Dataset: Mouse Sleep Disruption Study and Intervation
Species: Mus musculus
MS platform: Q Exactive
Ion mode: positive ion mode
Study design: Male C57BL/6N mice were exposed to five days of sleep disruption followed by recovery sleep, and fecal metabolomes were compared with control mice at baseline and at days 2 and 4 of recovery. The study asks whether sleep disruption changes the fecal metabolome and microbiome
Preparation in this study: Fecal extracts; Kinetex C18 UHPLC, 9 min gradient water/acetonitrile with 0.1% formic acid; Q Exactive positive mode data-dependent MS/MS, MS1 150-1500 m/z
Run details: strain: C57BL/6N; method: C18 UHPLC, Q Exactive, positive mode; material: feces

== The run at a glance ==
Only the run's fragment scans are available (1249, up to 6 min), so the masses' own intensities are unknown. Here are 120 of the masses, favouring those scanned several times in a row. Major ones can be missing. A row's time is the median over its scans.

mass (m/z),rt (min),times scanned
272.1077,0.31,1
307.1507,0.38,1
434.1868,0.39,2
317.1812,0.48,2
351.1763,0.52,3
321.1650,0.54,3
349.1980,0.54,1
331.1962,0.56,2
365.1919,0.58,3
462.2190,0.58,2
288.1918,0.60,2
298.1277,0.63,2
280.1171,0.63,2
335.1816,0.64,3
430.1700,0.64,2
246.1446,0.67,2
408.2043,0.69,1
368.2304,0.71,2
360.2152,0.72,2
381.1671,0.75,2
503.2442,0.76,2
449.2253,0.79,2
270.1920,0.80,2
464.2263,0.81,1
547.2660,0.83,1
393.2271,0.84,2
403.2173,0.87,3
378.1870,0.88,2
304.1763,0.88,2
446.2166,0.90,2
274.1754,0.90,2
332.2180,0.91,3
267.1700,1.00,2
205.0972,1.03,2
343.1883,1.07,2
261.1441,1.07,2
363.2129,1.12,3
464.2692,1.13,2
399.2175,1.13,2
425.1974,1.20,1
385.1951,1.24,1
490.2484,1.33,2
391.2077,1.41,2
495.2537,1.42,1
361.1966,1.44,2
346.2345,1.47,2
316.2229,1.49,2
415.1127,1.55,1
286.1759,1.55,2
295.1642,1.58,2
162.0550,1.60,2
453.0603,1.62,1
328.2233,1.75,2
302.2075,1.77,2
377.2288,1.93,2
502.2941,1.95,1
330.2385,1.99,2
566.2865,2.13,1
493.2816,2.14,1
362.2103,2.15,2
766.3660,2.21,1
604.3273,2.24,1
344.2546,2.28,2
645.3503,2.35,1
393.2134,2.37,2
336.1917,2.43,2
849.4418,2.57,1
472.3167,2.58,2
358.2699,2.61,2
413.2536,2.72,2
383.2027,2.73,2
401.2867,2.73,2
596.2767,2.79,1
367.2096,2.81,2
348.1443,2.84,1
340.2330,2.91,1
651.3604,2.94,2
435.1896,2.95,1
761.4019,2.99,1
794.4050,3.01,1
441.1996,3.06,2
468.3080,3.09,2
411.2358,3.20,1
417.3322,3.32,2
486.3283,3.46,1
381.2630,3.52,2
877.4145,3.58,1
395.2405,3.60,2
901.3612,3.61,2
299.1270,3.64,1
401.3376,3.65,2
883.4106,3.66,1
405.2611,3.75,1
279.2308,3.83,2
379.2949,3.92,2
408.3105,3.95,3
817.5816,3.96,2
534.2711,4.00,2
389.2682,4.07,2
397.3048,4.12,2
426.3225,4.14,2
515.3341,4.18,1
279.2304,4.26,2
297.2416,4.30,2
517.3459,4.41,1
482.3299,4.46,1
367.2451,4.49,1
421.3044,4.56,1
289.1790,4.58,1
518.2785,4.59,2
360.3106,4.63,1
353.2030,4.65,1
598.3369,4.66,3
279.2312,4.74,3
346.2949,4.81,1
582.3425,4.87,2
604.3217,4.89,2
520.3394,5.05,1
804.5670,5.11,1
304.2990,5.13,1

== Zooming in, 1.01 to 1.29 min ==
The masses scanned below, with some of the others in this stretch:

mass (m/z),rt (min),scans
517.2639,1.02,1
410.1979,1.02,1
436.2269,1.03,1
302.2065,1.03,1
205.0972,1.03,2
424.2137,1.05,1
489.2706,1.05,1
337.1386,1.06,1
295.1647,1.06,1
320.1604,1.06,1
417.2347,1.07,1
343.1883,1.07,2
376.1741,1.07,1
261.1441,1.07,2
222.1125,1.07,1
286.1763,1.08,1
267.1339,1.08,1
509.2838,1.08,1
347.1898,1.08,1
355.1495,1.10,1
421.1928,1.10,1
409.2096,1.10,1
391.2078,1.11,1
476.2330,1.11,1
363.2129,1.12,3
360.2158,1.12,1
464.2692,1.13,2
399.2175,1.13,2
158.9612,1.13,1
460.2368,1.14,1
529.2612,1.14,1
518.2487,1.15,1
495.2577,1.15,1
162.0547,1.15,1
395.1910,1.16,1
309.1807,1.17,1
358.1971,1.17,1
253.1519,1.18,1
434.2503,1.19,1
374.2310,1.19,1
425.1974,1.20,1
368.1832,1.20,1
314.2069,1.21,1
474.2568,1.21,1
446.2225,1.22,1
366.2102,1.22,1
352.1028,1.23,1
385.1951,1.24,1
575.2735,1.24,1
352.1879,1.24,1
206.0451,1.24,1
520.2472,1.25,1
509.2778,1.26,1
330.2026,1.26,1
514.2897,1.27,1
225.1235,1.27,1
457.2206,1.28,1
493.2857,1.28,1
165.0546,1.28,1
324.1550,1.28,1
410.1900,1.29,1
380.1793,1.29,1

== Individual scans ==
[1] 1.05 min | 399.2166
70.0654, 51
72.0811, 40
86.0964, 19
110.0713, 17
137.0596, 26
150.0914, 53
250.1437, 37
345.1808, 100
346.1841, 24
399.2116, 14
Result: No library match. Formula: undetermined. By mass alone: 86.0964 C5H12N+, 72.0811 C4H10N+, 70.0654 C4H8N+.

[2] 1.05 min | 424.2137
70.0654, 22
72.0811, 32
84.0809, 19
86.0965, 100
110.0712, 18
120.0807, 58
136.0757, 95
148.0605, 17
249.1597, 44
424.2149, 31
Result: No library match. Formula: undetermined. By mass alone: 86.0965 C5H12N+, 84.0809 C5H10N+, 72.0811 C4H10N+, 70.0654 C4H8N+.

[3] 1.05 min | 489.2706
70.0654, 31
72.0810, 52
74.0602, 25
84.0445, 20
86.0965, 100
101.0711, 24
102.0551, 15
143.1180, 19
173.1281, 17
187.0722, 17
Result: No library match. Formula: undetermined. By mass alone: 102.0551 C4H8NO2+, 101.0711 C4H9N2O+, 86.0965 C5H12N+, 84.0445 C4H6NO+, 74.0602 C3H8NO+, 72.0810 C4H10N+, 70.0654 C4H8N+.

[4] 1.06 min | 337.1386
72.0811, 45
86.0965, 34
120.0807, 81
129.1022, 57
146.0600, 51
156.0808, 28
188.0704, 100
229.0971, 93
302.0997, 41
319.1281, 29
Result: C16H21N2O6+; most likely C16H20N2O6 as [M+H]+. No structure assigned. Class: Carboxylic acids and derivatives. A better scan would help confirm this.
Peak formulas, by exact mass: 72.0811 = C4H10N+ | 86.0965 = C5H12N+ | 146.0600 = C9H8NO+ (loss of C7H13NO5) | 156.0808 = C11H10N+ (loss of C5H11NO6) | 188.0704 = C11H10NO2+ (loss of C5H11NO4) | 229.0971 = C13H13N2O2+ (loss of C3H8O4) | 319.1281 = C16H19N2O5+ (loss of H2O)

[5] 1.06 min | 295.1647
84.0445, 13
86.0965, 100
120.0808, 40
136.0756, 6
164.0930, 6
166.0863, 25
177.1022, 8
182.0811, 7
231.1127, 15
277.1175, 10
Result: C15H23N2O4+; most likely C15H22N2O4 as [M+H]+. No structure assigned.
Chance of each structure for C15H22N2O4 [M+H]+: 27% Ile-Tyr, CCC(C)C(N)C(=O)NC(Cc1ccc(O)cc1)C(=O)O | 11% H-Leu-Tyr-OH, CC(C)CC(N)C(=O)NC(Cc1ccc(O)cc1)C(=O)O | 62% other
Peak formulas, by exact mass: 84.0445 = C4H6NO+ | 86.0965 = C5H12N+ | 136.0756 = C8H10NO+ (loss of C7H13NO3) | 166.0863 = C9H12NO2+ (loss of C6H11NO2) | 177.1022 = C10H13N2O+ (loss of C5H10O3) | 182.0811 = C9H12NO3+ (loss of C6H11NO) | 231.1127 = C13H15N2O2+

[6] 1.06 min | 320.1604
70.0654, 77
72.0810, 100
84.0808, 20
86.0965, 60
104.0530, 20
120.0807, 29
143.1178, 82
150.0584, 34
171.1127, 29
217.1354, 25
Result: Best ion formula, uncertain: C16H22N3O4+. Another ion of the same compound would help confirm this.
Peak formulas, by exact mass: 70.0654 = C4H8N+ | 72.0810 = C4H10N+ | 84.0808 = C5H10N+ | 86.0965 = C5H12N+ | 143.1178 = C7H15N2O+ (loss of C9H7NO3) | 171.1127 = C8H15N2O2+ (loss of C8H7NO2)

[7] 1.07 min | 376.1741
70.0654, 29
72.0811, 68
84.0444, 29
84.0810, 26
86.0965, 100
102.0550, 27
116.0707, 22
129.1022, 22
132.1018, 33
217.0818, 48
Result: Best ion formula, uncertain: C20H26NO6+. The call may need more than this one scan.

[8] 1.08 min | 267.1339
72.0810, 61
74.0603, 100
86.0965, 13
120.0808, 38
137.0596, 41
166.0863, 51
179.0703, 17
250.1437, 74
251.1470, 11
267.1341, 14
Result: Likely H-Thr-Phe-OH, CC(O)C(N)C(=O)NC(Cc1ccccc1)C(=O)O or a close isomer (C13H18N2O4, [M+H]+). Class: Carboxylic acids and derivatives.
Peak formulas, by exact mass: 72.0810 = C4H10N+ (loss of C9H9NO4) | 74.0603 = C3H8NO+ (loss of C10H11NO3) | 86.0965 = C5H12N+ (loss of C8H7NO4) | 137.0596 = C8H9O2+ (loss of C5H10N2O2) | 166.0863 = C9H12NO2+ (loss of C4H7NO2) | 179.0703 = C10H11O3+ (loss of C3H8N2O) | 267.1341 = precursor

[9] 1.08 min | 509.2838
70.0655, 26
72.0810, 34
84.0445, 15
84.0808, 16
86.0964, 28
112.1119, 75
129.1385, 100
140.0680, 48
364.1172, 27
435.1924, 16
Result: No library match. Formula: undetermined. By mass alone: 129.1385 C7H17N2+, 112.1119 C7H14N+, 86.0964 C5H12N+, 84.0808 C5H10N+, 84.0445 C4H6NO+, 72.0810 C4H10N+, 70.0655 C4H8N+.

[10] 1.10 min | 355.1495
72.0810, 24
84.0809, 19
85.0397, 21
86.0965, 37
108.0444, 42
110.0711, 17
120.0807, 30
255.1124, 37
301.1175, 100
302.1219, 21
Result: C16H23N2O7+; most likely C16H22N2O7 as [M+H]+. No structure assigned. A better scan would help confirm this.
Peak formulas, by exact mass: 72.0810 = C4H10N+ | 84.0809 = C5H10N+ | 85.0397 = C3H5N2O+ | 86.0965 = C5H12N+ | 108.0444 = C6H6NO+ | 255.1124 = C15H15N2O2+ | 301.1175 = C16H17N2O4+ (loss of 3 H2O)

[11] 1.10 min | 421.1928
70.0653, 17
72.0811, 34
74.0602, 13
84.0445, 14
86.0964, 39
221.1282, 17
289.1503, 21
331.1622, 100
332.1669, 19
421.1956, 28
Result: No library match. Tentative formulas, best first: C16H29N4O9+, score 0.13. Mass differences fit C5H8O4 to 289.1503. By mass alone: 86.0964 C5H12N+, 84.0445 C4H6NO+, 74.0602 C3H8NO+, 72.0811 C4H10N+, 70.0653 C4H8N+.

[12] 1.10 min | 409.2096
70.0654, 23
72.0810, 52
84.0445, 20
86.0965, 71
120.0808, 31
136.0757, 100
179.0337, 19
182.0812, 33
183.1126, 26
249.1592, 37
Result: Tentatively Leu-Asn-Tyr, CC(C)CC(N)C(=O)NC(CC(N)=O)C(=O)NC(Cc1ccc(O)cc1)C(=O)O or a related isomer (C19H28N4O6, [M+H]+).
Peak formulas, by exact mass: 70.0654 = C4H8N+ | 72.0810 = C4H10N+ | 84.0445 = C4H6NO+ | 86.0965 = C5H12N+ | 136.0757 = C8H10NO+ | 179.0337 = C9H7O4+ | 182.0812 = C9H12NO3+ | 183.1126 = C9H15N2O2+ | 249.1592 = C14H21N2O2+ (loss of C5H8N2O4)

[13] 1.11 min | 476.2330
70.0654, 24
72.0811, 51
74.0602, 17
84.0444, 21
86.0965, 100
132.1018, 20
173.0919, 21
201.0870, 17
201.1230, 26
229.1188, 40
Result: Best ion formula, uncertain: C19H34N5O9+.
Peak formulas, by exact mass: 70.0654 = C4H8N+ | 72.0811 = C4H10N+ | 74.0602 = C3H8NO+ | 84.0444 = C4H6NO+ | 86.0965 = C5H12N+ | 132.1018 = C6H14NO2+ | 173.0919 = C7H13N2O3+ | 201.0870 = C8H13N2O4+ | 201.1230 = C9H17N2O3+ | 229.1188 = C10H17N2O4+

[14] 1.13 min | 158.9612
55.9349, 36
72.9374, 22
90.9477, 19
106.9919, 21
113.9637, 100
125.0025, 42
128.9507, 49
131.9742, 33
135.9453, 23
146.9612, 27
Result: Reads as inorganic or metal-containing ion.

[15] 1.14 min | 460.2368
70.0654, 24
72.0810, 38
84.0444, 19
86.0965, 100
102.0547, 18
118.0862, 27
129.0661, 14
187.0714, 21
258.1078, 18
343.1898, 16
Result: Best ion formula, uncertain: C19H34N5O8+. A better scan would help confirm this.
Peak formulas, by exact mass: 70.0654 = C4H8N+ | 72.0810 = C4H10N+ | 84.0444 = C4H6NO+ | 86.0965 = C5H12N+ | 102.0547 = C4H8NO2+ | 118.0862 = C5H12NO2+ | 129.0661 = C5H9N2O2+ | 187.0714 = C7H11N2O4+ | 258.1078 = C10H16N3O5+

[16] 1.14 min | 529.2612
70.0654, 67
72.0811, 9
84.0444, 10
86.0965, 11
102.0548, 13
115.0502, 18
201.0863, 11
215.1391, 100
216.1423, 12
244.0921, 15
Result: Best ion formula, uncertain: C22H37N6O9+. A better scan would help confirm this.
Peak formulas, by exact mass: 70.0654 = C4H8N+ | 72.0811 = C4H10N+ | 84.0444 = C4H6NO+ | 86.0965 = C5H12N+ | 102.0548 = C4H8NO2+ | 115.0502 = C4H7N2O2+ | 201.0863 = C8H13N2O4+ | 215.1391 = C10H19N2O3+ | 244.0921 = C9H14N3O5+

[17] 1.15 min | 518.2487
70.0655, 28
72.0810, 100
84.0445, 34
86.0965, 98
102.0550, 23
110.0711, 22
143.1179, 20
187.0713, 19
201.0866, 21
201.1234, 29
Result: C21H36N5O10+; most likely C21H35N5O10 as [M+H]+. No structure assigned.
Peak formulas, by exact mass: 70.0655 = C4H8N+ | 72.0810 = C4H10N+ | 84.0445 = C4H6NO+ | 86.0965 = C5H12N+ | 102.0550 = C4H8NO2+ | 110.0711 = C5H8N3+ | 143.1179 = C7H15N2O+ | 187.0713 = C7H11N2O4+ | 201.0866 = C8H13N2O4+ | 201.1234 = C9H17N2O3+

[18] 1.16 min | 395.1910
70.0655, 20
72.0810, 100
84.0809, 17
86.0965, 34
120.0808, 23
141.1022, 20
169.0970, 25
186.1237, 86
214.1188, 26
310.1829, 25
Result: Tentatively Asn-Val-Tyr, CC(C)C(NC(=O)C(N)CC(N)=O)C(=O)NC(Cc1ccc(O)cc1)C(=O)O or a related isomer (C18H26N4O6, [M+H]+).
Peak formulas, by exact mass: 70.0655 = C4H8N+ | 72.0810 = C4H10N+ | 84.0809 = C5H10N+ | 86.0965 = C5H12N+ | 141.1022 = C7H13N2O+ | 169.0970 = C8H13N2O2+ | 186.1237 = C8H16N3O2+ | 214.1188 = C9H16N3O3+ (loss of C9H11NO3)

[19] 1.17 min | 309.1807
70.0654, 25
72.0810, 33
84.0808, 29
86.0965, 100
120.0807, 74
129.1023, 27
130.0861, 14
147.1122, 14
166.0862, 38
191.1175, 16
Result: Best ion formula, uncertain: C16H25N2O4+. Another ion of the same compound would help confirm this.
Peak formulas, by exact mass: 70.0654 = C4H8N+ | 72.0810 = C4H10N+ | 84.0808 = C5H10N+ | 86.0965 = C5H12N+ | 130.0861 = C6H12NO2+ (loss of C10H13NO2) | 147.1122 = C6H15N2O2+ (loss of C10H10O2) | 166.0862 = C9H12NO2+ (loss of C7H13NO2) | 191.1175 = C11H15N2O+ (loss of C5H10O3)

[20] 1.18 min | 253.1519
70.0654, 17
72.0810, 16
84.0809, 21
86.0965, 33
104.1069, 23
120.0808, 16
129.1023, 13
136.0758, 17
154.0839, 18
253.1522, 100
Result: Best ion formula, uncertain: C11H22N2NaO3+.
Peak formulas, by exact mass: 70.0654 = C4H8N+ (loss of C7H14NNaO3) | 72.0810 = C4H10N+ (loss of C7H12NNaO3) | 84.0809 = C5H10N+ (loss of C6H12NNaO3) | 86.0965 = C5H12N+ (loss of C6H10NNaO3) | 104.1069 = C5H14NO+ (loss of C6H8NNaO2) | 136.0758 = C8H10NO+ | 154.0839 = C6H13NNaO2+ (loss of C5H9NO) | 253.1522 = precursor

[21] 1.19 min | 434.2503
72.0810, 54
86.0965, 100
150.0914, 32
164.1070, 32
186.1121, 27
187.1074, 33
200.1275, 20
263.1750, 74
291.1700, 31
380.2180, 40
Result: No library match. Formula: undetermined. Mass differences fit 3 H2O to 380.2180. By mass alone: 86.0965 C5H12N+, 72.0810 C4H10N+.

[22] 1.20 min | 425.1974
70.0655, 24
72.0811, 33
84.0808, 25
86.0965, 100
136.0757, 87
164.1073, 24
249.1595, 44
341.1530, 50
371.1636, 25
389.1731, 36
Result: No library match. Formula: undetermined. By mass alone: 164.1073 C10H14NO+, 86.0965 C5H12N+, 84.0808 C5H10N+, 72.0811 C4H10N+, 70.0655 C4H8N+.

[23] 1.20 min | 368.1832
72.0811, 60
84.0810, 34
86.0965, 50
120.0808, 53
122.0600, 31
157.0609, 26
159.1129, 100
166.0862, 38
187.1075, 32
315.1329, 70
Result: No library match. Tentative formulas, best first: C17H26N3O6+, score 0.19. By mass alone: 86.0965 C5H12N+, 84.0810 C5H10N+, 72.0811 C4H10N+.

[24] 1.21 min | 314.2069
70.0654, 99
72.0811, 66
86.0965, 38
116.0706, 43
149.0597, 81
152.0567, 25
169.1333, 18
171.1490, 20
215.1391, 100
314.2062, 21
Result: C15H28N3O4+; most likely C15H27N3O4 as [M+H]+. No structure assigned.
Peak formulas, by exact mass: 70.0654 = C4H8N+ | 72.0811 = C4H10N+ | 86.0965 = C5H12N+ | 116.0706 = C5H10NO2+ (loss of C10H18N2O2) | 149.0597 = C9H9O2+ | 169.1333 = C9H17N2O+ (loss of C6H11NO3) | 171.1490 = C9H19N2O+ (loss of C6H9NO3) | 215.1391 = C10H19N2O3+ (loss of C5H9NO) | 314.2062 = precursor

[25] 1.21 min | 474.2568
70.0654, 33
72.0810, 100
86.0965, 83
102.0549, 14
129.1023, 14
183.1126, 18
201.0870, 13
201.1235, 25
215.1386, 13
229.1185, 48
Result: C20H36N5O8+; most likely C20H35N5O8 as [M+H]+. No structure assigned.
Peak formulas, by exact mass: 70.0654 = C4H8N+ | 72.0810 = C4H10N+ | 86.0965 = C5H12N+ | 102.0549 = C4H8NO2+ | 183.1126 = C9H15N2O2+ | 201.0870 = C8H13N2O4+ | 201.1235 = C9H17N2O3+ | 215.1386 = C10H19N2O3+ | 229.1185 = C10H17N2O4+

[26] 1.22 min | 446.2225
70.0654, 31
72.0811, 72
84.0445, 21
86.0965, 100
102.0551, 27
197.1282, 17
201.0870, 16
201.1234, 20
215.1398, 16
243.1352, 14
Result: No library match. Formula: undetermined. By mass alone: 102.0551 C4H8NO2+, 86.0965 C5H12N+, 84.0445 C4H6NO+, 72.0811 C4H10N+, 70.0654 C4H8N+.

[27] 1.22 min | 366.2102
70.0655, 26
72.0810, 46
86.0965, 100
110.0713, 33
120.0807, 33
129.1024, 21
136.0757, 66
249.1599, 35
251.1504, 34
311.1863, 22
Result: Best ion formula, uncertain: C14H33NNaO8+. Another ion of the same compound would help confirm this.
Peak formulas, by exact mass: 70.0655 = C4H8N+ | 72.0810 = C4H10N+ | 86.0965 = C5H12N+ | 136.0757 = C8H10NO+ | 251.1504 = C11H23O6+

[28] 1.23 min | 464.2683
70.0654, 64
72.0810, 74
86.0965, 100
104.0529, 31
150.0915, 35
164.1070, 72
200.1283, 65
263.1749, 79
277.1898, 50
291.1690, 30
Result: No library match. Formula: undetermined. By mass alone: 86.0965 C5H12N+, 72.0810 C4H10N+, 70.0654 C4H8N+.

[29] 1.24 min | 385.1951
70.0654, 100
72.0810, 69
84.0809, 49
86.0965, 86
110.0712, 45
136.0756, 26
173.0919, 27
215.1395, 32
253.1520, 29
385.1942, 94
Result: Best ion formula, uncertain: C16H30N2NaO7+. Another ion of the same compound would help confirm this.
Peak formulas, by exact mass: 70.0654 = C4H8N+ | 72.0810 = C4H10N+ | 84.0809 = C5H10N+ | 86.0965 = C5H12N+ | 136.0756 = C8H10NO+ | 173.0919 = C7H13N2O3+ | 253.1520 = C11H22N2NaO3+ (loss of C5H8O4) | 385.1942 = precursor

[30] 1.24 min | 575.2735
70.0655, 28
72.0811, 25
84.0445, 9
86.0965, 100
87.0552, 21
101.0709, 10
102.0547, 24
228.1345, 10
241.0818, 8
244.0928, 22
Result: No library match. Formula: undetermined. By mass alone: 102.0547 C4H8NO2+, 101.0709 C4H9N2O+, 87.0552 C3H7N2O+, 86.0965 C5H12N+, 84.0445 C4H6NO+, 72.0811 C4H10N+, 70.0655 C4H8N+.

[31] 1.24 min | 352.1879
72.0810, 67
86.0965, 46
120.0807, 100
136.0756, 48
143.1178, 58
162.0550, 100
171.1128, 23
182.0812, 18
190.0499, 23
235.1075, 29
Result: Tentatively Val-Ala-Tyr, CC(NC(=O)C(N)C(C)C)C(=O)NC(Cc1ccc(O)cc1)C(=O)O or a related isomer (C17H25N3O5, [M+H]+).
Peak formulas, by exact mass: 72.0810 = C4H10N+ | 86.0965 = C5H12N+ | 136.0756 = C8H10NO+ | 143.1178 = C7H15N2O+ | 162.0550 = C9H8NO2+ (loss of C8H18N2O3) | 171.1128 = C8H15N2O2+ (loss of C9H11NO3) | 182.0812 = C9H12NO3+ (loss of C8H14N2O2) | 190.0499 = C10H8NO3+ (loss of C7H18N2O2) | 235.1075 = C12H15N2O3+ (loss of C5H11NO2)

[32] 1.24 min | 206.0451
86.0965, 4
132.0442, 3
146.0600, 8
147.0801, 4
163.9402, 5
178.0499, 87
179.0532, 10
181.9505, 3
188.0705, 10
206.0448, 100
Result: [M+H]+ of C10H7NO4, probably xanthurenic acid, O=C(O)c1cc(O)c2cccc(O)c2n1.
Chance of each structure for C10H7NO4 [M+H]+: 73% xanthurenic acid, O=C(O)c1cc(O)c2cccc(O)c2n1 | 27% other
Peak formulas, by exact mass: 178.0499 = C9H8NO3+ (loss of CO) | 206.0448 = precursor

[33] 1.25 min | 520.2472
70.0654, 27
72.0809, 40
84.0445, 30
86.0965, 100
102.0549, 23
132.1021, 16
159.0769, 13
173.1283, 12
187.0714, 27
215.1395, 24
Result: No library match. Formula: undetermined. By mass alone: 102.0549 C4H8NO2+, 86.0965 C5H12N+, 84.0445 C4H6NO+, 72.0809 C4H10N+, 70.0654 C4H8N+.

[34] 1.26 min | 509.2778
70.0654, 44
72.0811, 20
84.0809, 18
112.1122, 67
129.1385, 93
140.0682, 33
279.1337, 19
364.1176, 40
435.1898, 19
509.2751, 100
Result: C28H37N4O5+; most likely C28H36N4O5 as [M+H]+. No structure assigned. A better scan would help confirm this.
Peak formulas, by exact mass: 70.0654 = C4H8N+ | 72.0811 = C4H10N+ | 84.0809 = C5H10N+ | 112.1122 = C7H14N+ | 129.1385 = C7H17N2+ | 140.0682 = C5H8N4O+• | 279.1337 = C14H19N2O4+ | 364.1176 = C21H18NO5+ (loss of C7H19N3) | 435.1898 = C25H27N2O5+ (loss of C3H10N2) | 509.2751 = precursor

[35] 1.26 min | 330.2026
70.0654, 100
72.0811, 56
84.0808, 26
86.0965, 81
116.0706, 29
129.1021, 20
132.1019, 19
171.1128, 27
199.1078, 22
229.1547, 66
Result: C15H28N3O5+; most likely C15H27N3O5 as [M+H]+. No structure assigned.
Chance of each structure for C15H27N3O5 [M+H]+: 18% Thr-Ile-Pro, CCC(C)C(NC(=O)C(N)C(C)O)C(=O)N1CCCC1C(=O)O | 4% Thr-Pro-Ile, CCC(C)C(NC(=O)C1CCCN1C(=O)C(N)C(C)O)C(=O)O | 78% other
Peak formulas, by exact mass: 70.0654 = C4H8N+ | 72.0811 = C4H10N+ | 84.0808 = C5H10N+ | 86.0965 = C5H12N+ | 116.0706 = C5H10NO2+ | 132.1019 = C6H14NO2+ (loss of C9H14N2O3) | 171.1128 = C8H15N2O2+ (loss of C7H13NO3) | 199.1078 = C9H15N2O3+ (loss of C6H13NO2) | 229.1547 = C11H21N2O3+ (loss of C4H7NO2)

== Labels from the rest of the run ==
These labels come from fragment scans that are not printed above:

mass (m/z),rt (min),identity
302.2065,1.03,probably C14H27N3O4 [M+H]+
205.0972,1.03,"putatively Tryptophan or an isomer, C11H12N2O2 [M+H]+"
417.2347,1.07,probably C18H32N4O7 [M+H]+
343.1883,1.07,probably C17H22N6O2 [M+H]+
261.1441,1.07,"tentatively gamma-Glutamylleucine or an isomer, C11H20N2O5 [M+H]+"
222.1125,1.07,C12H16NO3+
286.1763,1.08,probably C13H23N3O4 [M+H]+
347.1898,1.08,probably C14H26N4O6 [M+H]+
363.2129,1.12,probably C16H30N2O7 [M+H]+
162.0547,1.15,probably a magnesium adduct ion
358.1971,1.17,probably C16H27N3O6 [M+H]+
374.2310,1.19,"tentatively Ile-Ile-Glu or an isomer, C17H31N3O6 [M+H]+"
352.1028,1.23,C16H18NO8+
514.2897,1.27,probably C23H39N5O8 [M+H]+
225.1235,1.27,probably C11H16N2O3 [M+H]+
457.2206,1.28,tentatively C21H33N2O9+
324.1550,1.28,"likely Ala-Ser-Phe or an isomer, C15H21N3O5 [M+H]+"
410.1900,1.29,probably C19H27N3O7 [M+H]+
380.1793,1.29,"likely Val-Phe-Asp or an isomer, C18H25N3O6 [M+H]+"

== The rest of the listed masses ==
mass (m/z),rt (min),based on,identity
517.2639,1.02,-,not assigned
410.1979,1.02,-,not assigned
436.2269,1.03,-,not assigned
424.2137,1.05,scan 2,not assigned
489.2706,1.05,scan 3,not assigned
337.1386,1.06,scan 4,probably C16H20N2O6 [M+H]+
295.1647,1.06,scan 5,probably C15H22N2O4 [M+H]+
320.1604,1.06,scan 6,tentatively C16H22N3O4+
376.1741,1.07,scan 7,tentatively C20H26NO6+
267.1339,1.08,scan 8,"likely H-Thr-Phe-OH or an isomer, C13H18N2O4 [M+H]+"
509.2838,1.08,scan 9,not assigned
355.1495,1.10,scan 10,probably C16H22N2O7 [M+H]+
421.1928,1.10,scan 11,not assigned
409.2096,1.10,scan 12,"tentatively Leu-Asn-Tyr or an isomer, C19H28N4O6 [M+H]+"
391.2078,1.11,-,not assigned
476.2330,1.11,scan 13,tentatively C19H34N5O9+
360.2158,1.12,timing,probably [M+NH4]+ of the molecule that gives 343.1883 (C17H22N6O2)
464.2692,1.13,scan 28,not assigned
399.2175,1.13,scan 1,not assigned
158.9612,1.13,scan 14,probably an inorganic or metal-containing ion
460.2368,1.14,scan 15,tentatively C19H34N5O8+
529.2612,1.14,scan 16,tentatively C22H37N6O9+
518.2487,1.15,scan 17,probably C21H35N5O10 [M+H]+
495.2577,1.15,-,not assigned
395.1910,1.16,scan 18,"tentatively Asn-Val-Tyr or an isomer, C18H26N4O6 [M+H]+"
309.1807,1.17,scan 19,tentatively C16H25N2O4+
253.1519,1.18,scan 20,tentatively C11H22N2NaO3+
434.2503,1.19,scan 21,not assigned
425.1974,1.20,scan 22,not assigned
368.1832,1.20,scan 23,not assigned
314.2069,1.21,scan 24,probably C15H27N3O4 [M+H]+
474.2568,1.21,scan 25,probably C20H35N5O8 [M+H]+
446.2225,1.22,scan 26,not assigned
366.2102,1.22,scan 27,tentatively C14H33NNaO8+
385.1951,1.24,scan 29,tentatively C16H30N2NaO7+
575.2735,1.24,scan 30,not assigned
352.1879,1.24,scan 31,"tentatively Val-Ala-Tyr or an isomer, C17H25N3O5 [M+H]+"
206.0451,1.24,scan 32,"likely xanthurenic acid, C10H7NO4 [M+H]+"
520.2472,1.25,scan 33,not assigned
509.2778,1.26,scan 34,probably C28H36N4O5 [M+H]+
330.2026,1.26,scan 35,probably C15H27N3O5 [M+H]+
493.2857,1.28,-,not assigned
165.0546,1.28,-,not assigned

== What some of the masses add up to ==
- At 1.07 min, 2 masses probably come from one molecule, C17H22N6O2: 343.1883 [M+H]+ and 360.2158 [M+NH4]+.